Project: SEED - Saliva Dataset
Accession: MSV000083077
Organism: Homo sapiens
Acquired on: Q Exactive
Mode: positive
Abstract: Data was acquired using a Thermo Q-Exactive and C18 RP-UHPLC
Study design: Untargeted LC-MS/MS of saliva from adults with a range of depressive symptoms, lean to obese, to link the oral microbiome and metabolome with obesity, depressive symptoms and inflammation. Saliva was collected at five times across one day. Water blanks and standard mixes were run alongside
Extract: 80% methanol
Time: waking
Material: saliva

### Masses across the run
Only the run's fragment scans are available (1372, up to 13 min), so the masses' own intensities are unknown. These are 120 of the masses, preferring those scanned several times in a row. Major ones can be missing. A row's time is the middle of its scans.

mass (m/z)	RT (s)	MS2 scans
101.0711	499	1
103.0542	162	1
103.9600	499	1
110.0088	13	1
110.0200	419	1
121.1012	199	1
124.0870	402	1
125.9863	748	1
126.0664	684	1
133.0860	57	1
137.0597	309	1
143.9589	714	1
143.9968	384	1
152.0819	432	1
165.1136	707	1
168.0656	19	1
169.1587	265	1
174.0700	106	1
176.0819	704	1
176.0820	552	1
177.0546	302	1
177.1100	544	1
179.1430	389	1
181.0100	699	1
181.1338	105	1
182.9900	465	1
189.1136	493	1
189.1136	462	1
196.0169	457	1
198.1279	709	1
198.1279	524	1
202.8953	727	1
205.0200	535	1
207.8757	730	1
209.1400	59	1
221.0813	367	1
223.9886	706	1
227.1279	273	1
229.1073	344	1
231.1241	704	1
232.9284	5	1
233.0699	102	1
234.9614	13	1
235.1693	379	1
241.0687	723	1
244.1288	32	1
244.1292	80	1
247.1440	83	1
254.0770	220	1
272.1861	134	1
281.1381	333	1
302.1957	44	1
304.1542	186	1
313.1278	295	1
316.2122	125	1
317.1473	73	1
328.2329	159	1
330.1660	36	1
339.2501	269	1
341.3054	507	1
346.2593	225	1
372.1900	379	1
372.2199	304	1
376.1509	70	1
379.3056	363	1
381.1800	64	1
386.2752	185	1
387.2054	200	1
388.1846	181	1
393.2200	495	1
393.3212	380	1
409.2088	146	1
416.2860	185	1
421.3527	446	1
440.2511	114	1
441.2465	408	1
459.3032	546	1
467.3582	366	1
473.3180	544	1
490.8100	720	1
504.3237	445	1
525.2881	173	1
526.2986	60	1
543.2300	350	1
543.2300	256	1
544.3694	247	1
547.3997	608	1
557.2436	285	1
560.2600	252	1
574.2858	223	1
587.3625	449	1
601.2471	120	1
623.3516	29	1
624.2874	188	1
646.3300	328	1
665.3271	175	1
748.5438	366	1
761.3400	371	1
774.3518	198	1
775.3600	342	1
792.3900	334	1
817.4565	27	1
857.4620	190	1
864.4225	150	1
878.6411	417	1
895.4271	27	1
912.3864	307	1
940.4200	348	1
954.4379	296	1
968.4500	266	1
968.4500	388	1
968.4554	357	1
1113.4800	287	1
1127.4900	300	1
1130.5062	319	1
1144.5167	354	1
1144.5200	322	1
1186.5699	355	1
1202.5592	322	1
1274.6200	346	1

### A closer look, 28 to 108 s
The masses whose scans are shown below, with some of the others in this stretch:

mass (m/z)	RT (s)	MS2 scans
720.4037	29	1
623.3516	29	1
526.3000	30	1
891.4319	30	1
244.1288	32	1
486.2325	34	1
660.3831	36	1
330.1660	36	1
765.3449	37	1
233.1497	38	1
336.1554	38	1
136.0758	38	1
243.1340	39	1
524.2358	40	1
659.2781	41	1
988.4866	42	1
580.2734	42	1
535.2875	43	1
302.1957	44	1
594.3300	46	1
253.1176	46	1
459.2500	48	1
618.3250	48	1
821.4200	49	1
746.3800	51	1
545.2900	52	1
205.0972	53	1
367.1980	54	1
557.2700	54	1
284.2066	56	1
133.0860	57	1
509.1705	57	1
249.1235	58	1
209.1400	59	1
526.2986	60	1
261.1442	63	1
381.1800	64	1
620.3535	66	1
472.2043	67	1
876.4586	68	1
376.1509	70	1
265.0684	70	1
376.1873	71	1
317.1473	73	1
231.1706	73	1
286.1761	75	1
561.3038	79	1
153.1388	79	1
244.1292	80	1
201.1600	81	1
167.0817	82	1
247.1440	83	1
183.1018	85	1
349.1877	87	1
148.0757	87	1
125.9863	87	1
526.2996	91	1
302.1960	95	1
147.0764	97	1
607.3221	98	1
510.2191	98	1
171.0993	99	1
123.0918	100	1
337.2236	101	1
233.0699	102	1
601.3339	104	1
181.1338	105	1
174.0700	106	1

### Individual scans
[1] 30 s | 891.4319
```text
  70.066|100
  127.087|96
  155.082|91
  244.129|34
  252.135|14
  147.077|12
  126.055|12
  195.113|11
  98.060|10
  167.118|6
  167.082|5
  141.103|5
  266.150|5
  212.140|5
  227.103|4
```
Low-mass fragments fit 167.118 C9H15N2O+, 167.082 C8H11N2O2+, 155.082 C7H11N2O2+, 147.077 C5H11N2O3+, 141.103 C7H13N2O+, 127.087 C6H11N2O+, 126.055 C6H8NO2+, 98.060 C5H8NO+, 70.066 C4H8N+.

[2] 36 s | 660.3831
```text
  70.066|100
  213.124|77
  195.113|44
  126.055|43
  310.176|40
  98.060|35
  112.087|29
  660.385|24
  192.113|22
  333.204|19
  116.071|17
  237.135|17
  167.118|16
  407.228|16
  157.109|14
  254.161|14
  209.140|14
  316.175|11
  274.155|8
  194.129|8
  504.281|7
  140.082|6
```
Low-mass fragments fit 167.118 C9H15N2O+, 157.109 C6H13N4O+, 140.082 C6H10N3O+, 126.055 C6H8NO2+, 116.071 C5H10NO2+, 112.087 C5H10N3+, 98.060 C5H8NO+, 70.066 C4H8N+.

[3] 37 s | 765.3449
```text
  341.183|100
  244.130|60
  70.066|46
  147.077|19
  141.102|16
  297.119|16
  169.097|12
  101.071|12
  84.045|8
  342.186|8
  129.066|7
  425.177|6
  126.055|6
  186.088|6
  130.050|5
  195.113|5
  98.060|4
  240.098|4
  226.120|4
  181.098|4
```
Low-mass fragments fit 169.097 C8H13N2O2+, 147.077 C5H11N2O3+, 141.102 C7H13N2O+, 130.050 C5H8NO3+, 129.066 C5H9N2O2+, 126.055 C6H8NO2+, 101.071 C4H9N2O+, 84.045 C4H6NO+, 70.066 C4H8N+.

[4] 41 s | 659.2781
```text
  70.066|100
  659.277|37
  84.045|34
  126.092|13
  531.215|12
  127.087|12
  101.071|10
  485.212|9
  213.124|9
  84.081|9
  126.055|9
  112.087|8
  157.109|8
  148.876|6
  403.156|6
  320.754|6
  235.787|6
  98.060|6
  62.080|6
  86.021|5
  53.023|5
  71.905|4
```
Ion C27H40N8NaO10+, likely [M+Na]+ of C27H40N8O10; structure open. Another ion of the same compound would help confirm this. Confidence 0.90.
Fragment ions: m/z 70.066 C4H8N+ | m/z 84.045 C4H6NO+ | m/z 84.081 C5H10N+ | m/z 86.021 CH5NNaO2+ | m/z 98.060 C5H8NO+ | m/z 101.071 C4H9N2O+ | m/z 112.087 C5H10N3+ | m/z 126.055 C6H8NO2+ | m/z 126.092 C7H12NO+ | m/z 127.087 C6H11N2O+ | m/z 157.109 C6H13N4O+ | m/z 659.277 C27H40N8NaO10+ (precursor)

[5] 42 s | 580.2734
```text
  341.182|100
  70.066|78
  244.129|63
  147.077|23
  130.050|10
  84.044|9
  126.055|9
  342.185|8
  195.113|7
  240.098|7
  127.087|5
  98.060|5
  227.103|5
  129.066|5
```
Low-mass fragments fit 147.077 C5H11N2O3+, 130.050 C5H8NO3+, 127.087 C6H11N2O+, 126.055 C6H8NO2+, 98.060 C5H8NO+, 84.044 C4H6NO+, 70.066 C4H8N+.

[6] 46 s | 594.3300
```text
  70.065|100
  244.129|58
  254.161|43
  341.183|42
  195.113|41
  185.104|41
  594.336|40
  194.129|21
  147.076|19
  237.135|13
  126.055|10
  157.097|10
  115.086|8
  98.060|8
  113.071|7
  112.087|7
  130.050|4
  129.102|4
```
Low-mass fragments fit 157.097 C7H13N2O2+, 147.076 C5H11N2O3+, 126.055 C6H8NO2+, 115.086 C5H11N2O+, 113.071 C5H9N2O+, 112.087 C5H10N3+, 98.060 C5H8NO+, 70.065 C4H8N+.

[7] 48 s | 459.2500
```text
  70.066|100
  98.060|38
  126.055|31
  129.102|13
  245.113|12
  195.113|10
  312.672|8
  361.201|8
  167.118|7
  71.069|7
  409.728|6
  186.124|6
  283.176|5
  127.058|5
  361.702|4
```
Low-mass fragments fit 167.118 C9H15N2O+, 129.102 C6H13N2O+, 126.055 C6H8NO2+, 98.060 C5H8NO+, 70.066 C4H8N+. Candidate ion formulas, none certain: C25H35N2O6+, score 0.09.

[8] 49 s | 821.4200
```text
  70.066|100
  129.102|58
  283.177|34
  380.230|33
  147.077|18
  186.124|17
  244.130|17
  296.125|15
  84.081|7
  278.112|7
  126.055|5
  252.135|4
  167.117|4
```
Low-mass fragments fit 147.077 C5H11N2O3+, 129.102 C6H13N2O+, 84.081 C5H10N+, 70.066 C4H8N+.

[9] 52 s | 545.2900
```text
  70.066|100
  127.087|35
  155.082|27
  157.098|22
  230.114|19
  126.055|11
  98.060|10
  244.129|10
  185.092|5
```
Low-mass fragments fit 157.098 C7H13N2O2+, 155.082 C7H11N2O2+, 127.087 C6H11N2O+, 126.055 C6H8NO2+, 98.060 C5H8NO+, 70.066 C4H8N+.

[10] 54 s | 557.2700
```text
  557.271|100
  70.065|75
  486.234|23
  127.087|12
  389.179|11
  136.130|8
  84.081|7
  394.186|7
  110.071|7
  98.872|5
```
Ion C25H38N6NaO7+, likely [M+Na]+ of C25H38N6O7; structure open. Another ion of the same compound would help confirm this. Confidence 0.86.
Fragment ions: m/z 70.065 C4H8N+ | m/z 84.081 C5H10N+ | m/z 110.071 C5H8N3+ | m/z 127.087 C6H11N2O+ | m/z 557.271 C25H38N6NaO7+ (precursor)

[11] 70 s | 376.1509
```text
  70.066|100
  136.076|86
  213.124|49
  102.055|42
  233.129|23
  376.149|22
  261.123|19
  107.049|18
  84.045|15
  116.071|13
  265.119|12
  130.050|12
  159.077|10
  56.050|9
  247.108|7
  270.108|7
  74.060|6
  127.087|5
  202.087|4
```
Ion C18H22N3O6+, likely [M+H]+ of C18H21N3O6; structure open. Confidence 0.77.
Candidates, with the chance of each: O=C(O)CC1NC(=O)C(Cc2ccc(O)cc2)NC(=O)C2CCCN2C1=O as [M+H]+ (in silico) (0.08) | Tyr-Asp-Pro, NC(Cc1ccc(O)cc1)C(=O)NC(CC(=O)O)C(=O)N1CCCC1C(=O)O as [M+H-H2O]+ (0.04) | not listed (0.88)
Fragment ions: m/z 56.050 C3H6N+ | m/z 70.066 C4H8N+ | m/z 74.060 C3H8NO+ | m/z 84.045 C4H6NO+ | m/z 102.055 C4H8NO2+ | m/z 107.049 C7H7O+ | m/z 116.071 C5H10NO2+ | m/z 127.087 C6H11N2O+ | m/z 130.050 C5H8NO3+ | m/z 136.076 C8H10NO+ | m/z 159.077 C6H11N2O3+ | m/z 202.087 C12H12NO2+ | m/z 213.124 C10H17N2O3+ | m/z 233.129 C13H17N2O2+ | m/z 247.108 C13H15N2O3+ | m/z 261.123 C14H17N2O3+ | m/z 265.119 C13H17N2O4+ | m/z 270.108 C11H16N3O5+ | m/z 376.149 C18H22N3O6+ (precursor)

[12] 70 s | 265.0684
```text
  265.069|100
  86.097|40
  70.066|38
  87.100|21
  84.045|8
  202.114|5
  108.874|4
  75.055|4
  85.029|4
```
Low-mass fragments fit 86.097 C5H12N+, 85.029 C4H5O2+, 84.045 C4H6NO+, 75.055 C2H7N2O+, 70.066 C4H8N+.

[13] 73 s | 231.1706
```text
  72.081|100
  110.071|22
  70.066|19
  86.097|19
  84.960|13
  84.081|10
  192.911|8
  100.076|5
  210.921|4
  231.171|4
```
Ion C11H23N2O3+, likely [M+H]+ of C11H22N2O3; structure open. Confidence 0.92. Likely class: Carboxylic acids and derivatives.
Candidates for C11H22N2O3 [M+H]+, with the chance of each: Valylleucine, CC(C)CC(NC(=O)C(N)C(C)C)C(=O)O (0.08) | ValylIsoleucine, CCC(C)C(NC(=O)C(N)C(C)C)C(=O)O (0.05) | not listed (0.87)
Fragment ions: m/z 70.066 C4H8N+ | m/z 72.081 C4H10N+ | m/z 84.081 C5H10N+ | m/z 86.097 C5H12N+ | m/z 100.076 C5H10NO+ | m/z 231.171 C11H23N2O3+ (precursor)

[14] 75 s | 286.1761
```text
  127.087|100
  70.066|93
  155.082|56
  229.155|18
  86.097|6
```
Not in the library, but it fragments like diprotin A (CCC(C)C(N)C(=O)N1CCCC1C(=O)NC(C(=O)O)C(C)CC) offset by -56.0626 = -C4H8. Ion C13H24N3O4+, neutral C13H23N3O4. The scaffold is a hypothesis.
Fragment ions: m/z 70.066 C4H8N+ | m/z 86.097 C5H12N+ | m/z 127.087 C6H11N2O+ | m/z 155.082 C7H11N2O2+ | m/z 229.155 C11H21N2O3+ (C2H3NO lost)

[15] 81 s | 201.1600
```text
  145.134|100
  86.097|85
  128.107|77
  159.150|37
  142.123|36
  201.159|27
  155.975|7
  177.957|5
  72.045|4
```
C10H20N2O2, [M+H]+, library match (level 2). SMILES C(CCCCNC(=O)CC)NC(C)=O.
Fragment ions: m/z 72.045 C3H6NO+ | m/z 86.097 C5H12N+ | m/z 128.107 C7H14NO+ (C3H7NO lost) | m/z 142.123 C8H16NO+ (piece *CCCCCNC(=O)CC) | m/z 145.134 C7H17N2O+ (piece *NCCCCCNC(C)=O) | m/z 159.150 C8H19N2O+ (C2H2O lost) | m/z 201.159 C10H21N2O2+ (precursor)

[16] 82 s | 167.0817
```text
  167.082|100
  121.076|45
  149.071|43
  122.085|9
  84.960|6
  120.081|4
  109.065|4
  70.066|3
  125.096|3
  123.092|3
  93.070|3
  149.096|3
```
Ion C8H11N2O2+, likely [M+H]+ of C8H10N2O2; structure open. Confidence 0.97.
Fragment ions: m/z 70.066 C4H8N+ (C4H3NO2 lost) | m/z 93.070 C7H9+ (CH2N2O2 lost) | m/z 109.065 C7H9O+ (CH2N2O lost) | m/z 121.076 C7H9N2+ (CH2O2 lost) | m/z 122.085 C7H10N2+• | m/z 123.092 C7H11N2+ (CO2 lost) | m/z 149.071 C8H9N2O+ (H2O lost) | m/z 167.082 C8H11N2O2+ (precursor)

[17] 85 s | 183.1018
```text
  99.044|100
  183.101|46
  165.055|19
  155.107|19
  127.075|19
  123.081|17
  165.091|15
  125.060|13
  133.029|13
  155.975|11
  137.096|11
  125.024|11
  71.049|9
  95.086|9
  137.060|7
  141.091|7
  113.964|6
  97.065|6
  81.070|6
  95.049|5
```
Composition C10H15O3+; not identified further. Confidence 1.00.
Fragment ions: m/z 71.049 C4H7O+ | m/z 81.070 C6H9+ | m/z 95.049 C6H7O+ (C4H8O2 lost) | m/z 95.086 C7H11+ (C3H4O3 lost) | m/z 97.065 C6H9O+ (C4H6O2 lost) | m/z 99.044 C5H7O2+ (C5H8O lost) | m/z 123.081 C8H11O+ (C2H4O2 lost) | m/z 125.024 C6H5O3+ (C4H10 lost) | m/z 125.060 C7H9O2+ (C3H6O lost) | m/z 127.075 C7H11O2+ (C3H4O lost) | m/z 137.060 C8H9O2+ (C2H6O lost) | m/z 137.096 C9H13O+ (CH2O2 lost) | m/z 141.091 C8H13O2+ (C2H2O lost) | m/z 155.107 C9H15O2+ (CO lost) | m/z 165.091 C10H13O2+ (H2O lost) | m/z 183.101 C10H15O3+ (precursor)

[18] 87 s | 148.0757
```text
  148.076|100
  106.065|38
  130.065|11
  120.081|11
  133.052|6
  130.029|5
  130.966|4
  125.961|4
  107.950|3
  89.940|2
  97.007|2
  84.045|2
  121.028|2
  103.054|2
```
Composition C9H10NO+; not identified further. Confidence 1.00.
Candidates for C9H9NO [M+H]+, with the chance of each: O=C1CCc2ccccc2N1 (0.38) | 2,3-dihydro-1H-quinolin-4-one, O=C1CCNc2ccccc21 (0.05) | not listed (0.57)
Fragment ions: m/z 84.045 C4H6NO+ (C5H4 lost) | m/z 103.054 C8H7+ (CH3NO lost) | m/z 106.065 C7H8N+ (C2H2O lost) | m/z 120.081 C8H10N+ (CO lost) | m/z 130.065 C9H8N+ (H2O lost) | m/z 133.052 C8H7NO+• | m/z 148.076 C9H10NO+ (precursor)

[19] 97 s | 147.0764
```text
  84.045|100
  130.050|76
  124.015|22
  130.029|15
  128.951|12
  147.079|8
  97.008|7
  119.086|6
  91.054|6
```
Ion formula probably C5H11N2O3+. Possibly formed in the source. Confidence 0.79.
Fragment ions: m/z 84.045 C4H6NO+ (CH5NO2 lost) | m/z 130.050 C5H8NO3+ (NH3 lost)

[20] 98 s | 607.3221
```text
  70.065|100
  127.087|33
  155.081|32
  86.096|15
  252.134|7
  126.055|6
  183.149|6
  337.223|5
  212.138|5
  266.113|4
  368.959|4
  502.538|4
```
Low-mass fragments fit 155.081 C7H11N2O2+, 127.087 C6H11N2O+, 86.096 C5H12N+, 70.065 C4H8N+.

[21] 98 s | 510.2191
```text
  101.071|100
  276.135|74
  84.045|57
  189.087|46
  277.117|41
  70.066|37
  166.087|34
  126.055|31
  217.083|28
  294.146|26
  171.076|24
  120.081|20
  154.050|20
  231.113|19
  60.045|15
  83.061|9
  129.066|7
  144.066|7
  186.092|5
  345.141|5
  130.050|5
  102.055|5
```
Ion C22H32N5O9+, likely [M+H]+ of C22H31N5O9; structure open. Confidence 0.96.
Candidates for C22H31N5O9 [M+H]+, with the chance of each: NC(=O)CCC(NC(=O)C(CCC(=O)O)NC(=O)C(N)CO)C(=O)NC(Cc1ccccc1)C(=O)O (in silico) (0.17) | not listed (0.83)
Fragment ions: m/z 60.045 C2H6NO+ | m/z 70.066 C4H8N+ | m/z 83.061 C4H7N2+ | m/z 84.045 C4H6NO+ | m/z 101.071 C4H9N2O+ | m/z 102.055 C4H8NO2+ | m/z 120.081 C8H10N+ | m/z 126.055 C6H8NO2+ | m/z 129.066 C5H9N2O2+ | m/z 130.050 C5H8NO3+ | m/z 144.066 C6H10NO3+ | m/z 154.050 C7H8NO3+ | m/z 166.087 C9H12NO2+ | m/z 171.076 C7H11N2O3+ | m/z 186.092 C12H12NO+ | m/z 189.087 C7H13N2O4+ | m/z 217.083 C8H13N2O5+ | m/z 231.113 C13H15N2O2+ | m/z 276.135 C14H18N3O3+ | m/z 294.146 C14H20N3O4+ | m/z 345.141 C13H21N4O7+

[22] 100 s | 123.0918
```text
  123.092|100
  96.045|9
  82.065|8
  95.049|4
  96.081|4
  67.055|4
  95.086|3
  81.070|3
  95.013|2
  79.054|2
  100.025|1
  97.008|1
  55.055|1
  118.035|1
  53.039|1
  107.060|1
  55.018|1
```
Composition C7H11N2+; not identified further.

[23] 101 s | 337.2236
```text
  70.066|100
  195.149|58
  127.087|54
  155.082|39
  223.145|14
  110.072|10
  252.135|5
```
Candidate ion formulas, none certain: C17H29N4O3+, score 0.54. The first would be C17H28N4O3 as [M+H]+. Under C17H29N4O3+: fragment formulas: 252.135 C12H18N3O3+, 223.145 C12H19N2O2+, 195.149 C11H19N2O+, 155.082 C7H11N2O2+, 127.087 C6H11N2O+, 110.072 C5H8N3+, 70.066 C4H8N+.

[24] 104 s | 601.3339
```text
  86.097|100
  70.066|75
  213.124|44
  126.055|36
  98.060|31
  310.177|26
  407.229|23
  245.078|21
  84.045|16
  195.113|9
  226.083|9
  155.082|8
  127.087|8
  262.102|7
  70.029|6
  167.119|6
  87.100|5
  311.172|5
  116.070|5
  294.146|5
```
Likely O=C(O)C1CCCN1C(=O)C1CCCN1C(=O)C1CCCN1C(=O)C1CCCN1C(=O)C1CCCN1C(=O)C1CCCN1 or a close isomer (C30H44N6O7, [M+H]+). Confidence 0.70.
Fragment ions: m/z 70.029 C3H4NO+ | m/z 70.066 C4H8N+ | m/z 84.045 C4H6NO+ | m/z 86.097 C5H12N+ | m/z 98.060 C5H8NO+ | m/z 116.070 C5H10NO2+ | m/z 126.055 C6H8NO2+ | m/z 127.087 C6H11N2O+ | m/z 155.082 C7H11N2O2+ | m/z 167.119 C9H15N2O+ | m/z 195.113 C10H15N2O2+ | m/z 213.124 C10H17N2O3+ | m/z 226.083 C9H12N3O4+ | m/z 294.146 C14H20N3O4+ | m/z 310.177 C15H24N3O4+ | m/z 311.172 C14H23N4O4+ | m/z 407.229 C20H31N4O5+

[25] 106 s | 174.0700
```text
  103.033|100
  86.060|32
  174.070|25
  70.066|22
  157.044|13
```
Precursor ion composition C6H12N3OS+; no structure assigned.
Fragment ions: m/z 70.066 C4H8N+ | m/z 86.060 C4H8NO+ (C2H4N2S lost) | m/z 103.033 C3H7N2S+ (C3H5NO lost) | m/z 157.044 C6H9N2OS+ (NH3 lost) | m/z 174.070 C6H12N3OS+ (precursor)

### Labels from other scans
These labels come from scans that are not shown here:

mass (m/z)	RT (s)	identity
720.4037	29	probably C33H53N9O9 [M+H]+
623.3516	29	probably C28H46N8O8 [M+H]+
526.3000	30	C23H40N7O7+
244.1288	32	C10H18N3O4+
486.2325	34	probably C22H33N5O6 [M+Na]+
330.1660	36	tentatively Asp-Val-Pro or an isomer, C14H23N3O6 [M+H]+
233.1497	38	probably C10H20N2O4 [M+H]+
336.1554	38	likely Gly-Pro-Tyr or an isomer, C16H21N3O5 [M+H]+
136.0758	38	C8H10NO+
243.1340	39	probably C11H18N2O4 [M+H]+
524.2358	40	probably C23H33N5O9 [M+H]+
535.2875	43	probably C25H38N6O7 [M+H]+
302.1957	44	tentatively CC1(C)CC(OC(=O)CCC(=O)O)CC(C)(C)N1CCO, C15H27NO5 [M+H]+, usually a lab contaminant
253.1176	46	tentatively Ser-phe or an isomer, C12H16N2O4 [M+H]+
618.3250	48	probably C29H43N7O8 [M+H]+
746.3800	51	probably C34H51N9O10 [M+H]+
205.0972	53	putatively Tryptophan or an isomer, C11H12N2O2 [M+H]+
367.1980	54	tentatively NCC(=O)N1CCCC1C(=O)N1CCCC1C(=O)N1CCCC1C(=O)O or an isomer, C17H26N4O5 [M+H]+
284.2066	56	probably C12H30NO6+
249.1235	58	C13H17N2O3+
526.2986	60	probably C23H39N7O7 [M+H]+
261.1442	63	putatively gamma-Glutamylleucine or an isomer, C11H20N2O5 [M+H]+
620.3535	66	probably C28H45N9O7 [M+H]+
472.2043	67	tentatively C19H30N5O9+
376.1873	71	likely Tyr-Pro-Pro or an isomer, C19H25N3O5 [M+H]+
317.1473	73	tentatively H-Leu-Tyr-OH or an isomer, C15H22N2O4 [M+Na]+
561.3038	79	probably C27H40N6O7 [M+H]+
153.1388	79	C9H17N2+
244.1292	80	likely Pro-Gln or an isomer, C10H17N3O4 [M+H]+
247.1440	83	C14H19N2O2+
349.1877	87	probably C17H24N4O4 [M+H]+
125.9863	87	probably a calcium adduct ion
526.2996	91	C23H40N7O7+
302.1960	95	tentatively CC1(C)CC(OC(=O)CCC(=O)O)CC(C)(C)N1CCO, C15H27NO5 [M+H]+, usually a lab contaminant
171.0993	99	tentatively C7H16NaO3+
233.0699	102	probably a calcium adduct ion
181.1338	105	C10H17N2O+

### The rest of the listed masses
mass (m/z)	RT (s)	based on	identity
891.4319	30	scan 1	unassigned
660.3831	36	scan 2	unassigned
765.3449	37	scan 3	unassigned
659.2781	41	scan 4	probably C27H40N8O10 [M+Na]+
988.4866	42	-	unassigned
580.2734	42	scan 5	unassigned
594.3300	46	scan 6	unassigned
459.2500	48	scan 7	unassigned
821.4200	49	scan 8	unassigned
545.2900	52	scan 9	unassigned
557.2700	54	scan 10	probably C25H38N6O7 [M+Na]+
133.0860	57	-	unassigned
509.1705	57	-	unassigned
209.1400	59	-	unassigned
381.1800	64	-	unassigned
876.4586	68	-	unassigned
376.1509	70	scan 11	probably C18H21N3O6 [M+H]+
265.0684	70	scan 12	unassigned
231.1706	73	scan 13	probably C11H22N2O3 [M+H]+
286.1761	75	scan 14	C13H24N3O4+
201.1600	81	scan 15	putatively CCC(=O)NCCCCCNC(C)=O, C10H20N2O2 [M+H]+
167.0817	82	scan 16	probably C8H10N2O2 [M+H]+
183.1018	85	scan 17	C10H15O3+
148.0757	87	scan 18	C9H10NO+
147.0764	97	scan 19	tentatively C5H11N2O3+
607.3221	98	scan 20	unassigned
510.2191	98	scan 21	probably C22H31N5O9 [M+H]+
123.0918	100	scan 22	probably C7H11N2+
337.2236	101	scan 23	unassigned
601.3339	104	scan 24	likely O=C(O)C1CCCN1C(=O)C1CCCN1C(=O)C1CCCN1C(=O)C1CCCN1C(=O)C1CCCN1C(=O)C1CCCN1 or an isomer, C30H44N6O7 [M+H]+, usually a lab contaminant
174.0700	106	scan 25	C6H12N3OS+